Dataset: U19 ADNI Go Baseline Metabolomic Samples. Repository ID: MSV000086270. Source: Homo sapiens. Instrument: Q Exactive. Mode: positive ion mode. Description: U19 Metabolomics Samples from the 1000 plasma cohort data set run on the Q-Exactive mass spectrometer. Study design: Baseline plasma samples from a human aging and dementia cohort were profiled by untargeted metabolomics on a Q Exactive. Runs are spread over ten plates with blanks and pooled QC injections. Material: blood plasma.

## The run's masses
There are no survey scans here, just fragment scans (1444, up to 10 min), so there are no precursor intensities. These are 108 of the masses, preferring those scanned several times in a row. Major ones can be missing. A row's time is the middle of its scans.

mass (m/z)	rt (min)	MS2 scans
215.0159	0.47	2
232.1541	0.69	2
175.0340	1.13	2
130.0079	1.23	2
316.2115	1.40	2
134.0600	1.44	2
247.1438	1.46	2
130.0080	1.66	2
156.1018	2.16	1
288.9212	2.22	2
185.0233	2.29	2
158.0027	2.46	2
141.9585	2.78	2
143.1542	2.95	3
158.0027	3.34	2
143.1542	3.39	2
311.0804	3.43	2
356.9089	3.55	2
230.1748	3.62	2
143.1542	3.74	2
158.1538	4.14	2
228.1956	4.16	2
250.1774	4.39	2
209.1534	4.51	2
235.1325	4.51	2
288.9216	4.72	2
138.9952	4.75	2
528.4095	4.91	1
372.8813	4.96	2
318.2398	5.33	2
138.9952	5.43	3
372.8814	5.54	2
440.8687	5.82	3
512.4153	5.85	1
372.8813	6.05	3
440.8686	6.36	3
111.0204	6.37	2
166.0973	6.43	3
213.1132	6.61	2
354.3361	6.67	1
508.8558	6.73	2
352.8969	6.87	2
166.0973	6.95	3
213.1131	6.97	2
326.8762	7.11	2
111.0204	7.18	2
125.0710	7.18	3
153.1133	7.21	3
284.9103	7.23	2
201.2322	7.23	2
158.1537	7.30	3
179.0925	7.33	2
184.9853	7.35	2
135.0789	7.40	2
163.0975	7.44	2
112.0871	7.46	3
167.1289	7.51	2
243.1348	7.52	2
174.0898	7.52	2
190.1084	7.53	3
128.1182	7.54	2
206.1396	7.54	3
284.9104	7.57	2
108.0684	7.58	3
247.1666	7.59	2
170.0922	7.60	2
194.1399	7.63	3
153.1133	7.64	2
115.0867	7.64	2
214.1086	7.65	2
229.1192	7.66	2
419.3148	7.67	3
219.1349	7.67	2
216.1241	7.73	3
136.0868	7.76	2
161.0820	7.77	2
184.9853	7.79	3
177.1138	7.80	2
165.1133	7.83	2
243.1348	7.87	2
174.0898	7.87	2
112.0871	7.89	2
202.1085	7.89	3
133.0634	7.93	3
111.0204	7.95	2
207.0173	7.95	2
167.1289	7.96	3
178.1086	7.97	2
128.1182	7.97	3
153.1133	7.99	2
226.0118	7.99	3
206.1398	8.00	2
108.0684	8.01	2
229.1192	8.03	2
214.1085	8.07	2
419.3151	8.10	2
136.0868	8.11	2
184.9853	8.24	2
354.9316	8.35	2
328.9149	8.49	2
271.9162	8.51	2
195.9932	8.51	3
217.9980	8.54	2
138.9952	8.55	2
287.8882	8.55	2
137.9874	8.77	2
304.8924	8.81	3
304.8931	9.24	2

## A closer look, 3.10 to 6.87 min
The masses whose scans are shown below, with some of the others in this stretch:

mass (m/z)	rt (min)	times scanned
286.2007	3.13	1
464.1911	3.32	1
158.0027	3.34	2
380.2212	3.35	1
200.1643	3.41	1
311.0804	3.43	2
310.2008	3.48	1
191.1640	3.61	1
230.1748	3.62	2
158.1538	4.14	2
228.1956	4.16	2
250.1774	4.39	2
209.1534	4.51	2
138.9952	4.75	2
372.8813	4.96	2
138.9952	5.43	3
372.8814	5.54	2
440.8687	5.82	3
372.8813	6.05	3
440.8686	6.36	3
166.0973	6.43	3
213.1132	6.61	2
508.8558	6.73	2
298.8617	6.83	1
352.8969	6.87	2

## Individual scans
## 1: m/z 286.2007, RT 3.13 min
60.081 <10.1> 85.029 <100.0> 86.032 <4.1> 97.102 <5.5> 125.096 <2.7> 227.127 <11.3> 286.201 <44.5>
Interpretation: Assigned product ions: 227.127 C12H19O4+, 85.029 C4H5O2+, 60.081 C3H10N+. The ion is C15H28NO4+. (p = 1.00) Class: Fatty Acyls.

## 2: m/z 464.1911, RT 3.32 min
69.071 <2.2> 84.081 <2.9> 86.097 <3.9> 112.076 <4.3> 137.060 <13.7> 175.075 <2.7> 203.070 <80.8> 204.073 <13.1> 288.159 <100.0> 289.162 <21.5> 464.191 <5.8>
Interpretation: Assigned ions: 288.159 C17H22NO3+, 203.070 C12H11O3+, 137.060 C8H9O2+, 112.076 C6H10NO+. C23H30NO9+; most likely C23H29NO9 as [M+H]+. No structure assigned. (p = 0.98). Class: Organooxygen compounds.
Structure candidates for C23H29NO9 [M+H]+, most likely first: 21% COc1cc(C=CC=CC(=O)N2CCCCC2)ccc1OC1OC(C(=O)O)C(O)C(O)C1O (in silico); 3% COc1ccc(C=CC=CC(=O)N2CCCCC2)cc1OC1OC(C(=O)O)C(O)C(O)C1O (in silico); 76% something else

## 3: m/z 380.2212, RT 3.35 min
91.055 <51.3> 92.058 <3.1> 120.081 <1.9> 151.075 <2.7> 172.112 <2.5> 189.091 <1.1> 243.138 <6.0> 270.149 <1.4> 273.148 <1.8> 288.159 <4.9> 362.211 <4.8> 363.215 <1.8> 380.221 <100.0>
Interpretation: [M+H]+ of donepezil (C24H29NO3); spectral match. COc1cc2c(cc1OC)C(=O)C(CC1CCN(Cc3ccccc3)CC1)C2. Class: Organoheterocyclic compounds > Piperidines.

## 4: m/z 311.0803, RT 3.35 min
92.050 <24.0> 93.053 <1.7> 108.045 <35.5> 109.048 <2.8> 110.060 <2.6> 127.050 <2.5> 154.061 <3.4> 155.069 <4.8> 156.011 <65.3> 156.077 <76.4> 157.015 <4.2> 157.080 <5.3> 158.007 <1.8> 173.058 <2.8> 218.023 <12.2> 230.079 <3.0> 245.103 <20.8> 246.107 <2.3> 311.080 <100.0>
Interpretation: Fragment formulas: 245.103 C12H13N4O2+, 218.023 C6H8N3O4S+, 156.077 C6H10N3O2+, 156.011 C6H6NO2S+, 108.045 C6H6NO+, 92.050 C6H6N+. Neutral formula C12H14N4O4S ([M+H]+); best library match Sulfadimethoxine, SMILES COc1cc(NS(=O)(=O)c2ccc(N)cc2)nc(OC)n1. Ambiguous: Sulfadoxine (COc1ncnc(NS(=O)(=O)c2ccc(N)cc2)c1OC) fits too.

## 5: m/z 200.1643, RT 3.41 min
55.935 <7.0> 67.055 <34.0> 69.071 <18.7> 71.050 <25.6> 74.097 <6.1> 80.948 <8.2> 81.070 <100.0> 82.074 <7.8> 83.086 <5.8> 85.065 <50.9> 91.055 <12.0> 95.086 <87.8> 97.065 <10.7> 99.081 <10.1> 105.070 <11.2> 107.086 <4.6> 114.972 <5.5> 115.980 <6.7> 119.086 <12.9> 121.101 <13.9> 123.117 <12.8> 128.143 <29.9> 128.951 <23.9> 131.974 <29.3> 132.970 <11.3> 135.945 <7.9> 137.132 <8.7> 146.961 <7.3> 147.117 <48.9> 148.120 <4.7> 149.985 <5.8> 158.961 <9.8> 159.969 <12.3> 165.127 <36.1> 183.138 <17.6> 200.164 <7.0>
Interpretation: Peaks explained: 95.086 C7H11+, 85.065 C5H9O+, 81.070 C6H9+. The ion is C11H22NO2+. (p = 0.96)

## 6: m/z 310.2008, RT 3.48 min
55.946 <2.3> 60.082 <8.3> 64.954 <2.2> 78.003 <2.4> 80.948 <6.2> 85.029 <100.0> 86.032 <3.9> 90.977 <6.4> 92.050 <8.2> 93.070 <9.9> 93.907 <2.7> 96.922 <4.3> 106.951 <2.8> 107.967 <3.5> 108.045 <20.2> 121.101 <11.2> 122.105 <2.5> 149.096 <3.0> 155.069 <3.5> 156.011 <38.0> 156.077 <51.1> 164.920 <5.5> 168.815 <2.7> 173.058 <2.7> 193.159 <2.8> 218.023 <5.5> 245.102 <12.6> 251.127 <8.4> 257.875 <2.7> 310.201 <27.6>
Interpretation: Assigned ions: 251.127 C14H19O4+, 121.101 C9H13+, 108.045 C6H6NO+, 93.070 C7H9+, 85.029 C4H5O2+, 60.082 C3H10N+. Lipid: CAR 10:3 (C17H27NO4, [M+H]+). The chain is known only by its carbons and double bonds.

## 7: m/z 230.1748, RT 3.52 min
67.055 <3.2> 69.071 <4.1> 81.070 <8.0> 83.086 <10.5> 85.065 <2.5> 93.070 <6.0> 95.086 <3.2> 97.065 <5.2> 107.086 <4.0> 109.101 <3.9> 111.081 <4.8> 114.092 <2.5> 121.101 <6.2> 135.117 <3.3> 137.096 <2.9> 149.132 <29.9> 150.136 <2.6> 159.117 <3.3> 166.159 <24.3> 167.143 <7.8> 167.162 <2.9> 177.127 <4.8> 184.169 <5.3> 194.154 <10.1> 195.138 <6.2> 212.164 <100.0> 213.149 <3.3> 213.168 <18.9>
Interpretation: Assigned ions: 212.164 C12H22NO2+, 166.159 C11H20N+, 149.132 C11H17+. C12H24NO3+; most likely C12H23NO3 as [M+H]+. No structure assigned. (p = 0.97). Class: Fatty Acyls.
Structure candidates for C12H23NO3 [M+H]+, most likely first: 21% 12-amino-12-oxododecanoic acid, NC(=O)CCCCCCCCCCC(=O)O (in silico); 79% something else

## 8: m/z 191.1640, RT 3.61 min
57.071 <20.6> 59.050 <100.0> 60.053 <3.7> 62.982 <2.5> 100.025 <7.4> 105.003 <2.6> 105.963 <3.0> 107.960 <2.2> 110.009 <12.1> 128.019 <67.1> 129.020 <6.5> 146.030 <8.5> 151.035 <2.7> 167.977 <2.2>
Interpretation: Assigned product ions: 59.050 C3H7O+, 57.071 C4H9+. C10H23O3+; most likely C10H22O3 as [M+H]+. No structure assigned. (p = 0.92). Class: Organooxygen compounds.
Structure candidates for C10H22O3 [M+H]+, most likely first: 27% 1-(1-butoxypropan-2-yloxy)propan-2-ol, CCCCOCC(C)OCC(C)O; 5% 2-(2-butoxypropoxy)propan-1-ol, CCCCOC(C)COC(C)CO; 3% 3-(3-butoxypropoxy)propan-1-ol, CCCCOCCCOCCCO (in silico); 3% 1-(2-butoxypropoxy)propan-2-ol, CCCCOC(C)COCC(C)O; 62% something else

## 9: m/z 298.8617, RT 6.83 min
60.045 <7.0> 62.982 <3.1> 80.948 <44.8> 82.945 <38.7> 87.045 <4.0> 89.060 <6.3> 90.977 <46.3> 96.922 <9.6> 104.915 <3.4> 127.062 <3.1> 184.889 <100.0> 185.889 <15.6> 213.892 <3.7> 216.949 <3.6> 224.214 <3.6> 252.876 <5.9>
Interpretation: Likely inorganic or metal-containing ion. (p = 0.80)

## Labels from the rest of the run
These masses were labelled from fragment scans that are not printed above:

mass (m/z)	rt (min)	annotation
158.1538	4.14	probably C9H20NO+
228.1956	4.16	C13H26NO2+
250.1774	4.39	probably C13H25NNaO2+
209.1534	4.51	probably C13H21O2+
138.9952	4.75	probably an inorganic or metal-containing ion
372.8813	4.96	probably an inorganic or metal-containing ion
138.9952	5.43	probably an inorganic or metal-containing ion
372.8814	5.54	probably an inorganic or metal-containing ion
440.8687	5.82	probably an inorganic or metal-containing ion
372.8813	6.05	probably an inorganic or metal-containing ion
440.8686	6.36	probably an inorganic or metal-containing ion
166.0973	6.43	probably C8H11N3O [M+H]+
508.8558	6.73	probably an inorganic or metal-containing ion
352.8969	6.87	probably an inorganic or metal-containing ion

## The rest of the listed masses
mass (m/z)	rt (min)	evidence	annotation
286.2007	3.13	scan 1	C15H28NO4+
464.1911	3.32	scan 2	probably C23H29NO9 [M+H]+
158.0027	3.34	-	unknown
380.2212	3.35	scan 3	putatively donepezil, C24H29NO3 [M+H]+
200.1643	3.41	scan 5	C11H22NO2+
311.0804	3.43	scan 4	putatively Sulfadimethoxine or an isomer, C12H14N4O4S [M+H]+, often an added standard
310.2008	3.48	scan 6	CAR 10:3, C17H27NO4 [M+H]+
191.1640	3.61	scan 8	probably C10H22O3 [M+H]+
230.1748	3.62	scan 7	probably C12H23NO3 [M+H]+
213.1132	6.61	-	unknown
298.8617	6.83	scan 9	probably an inorganic or metal-containing ion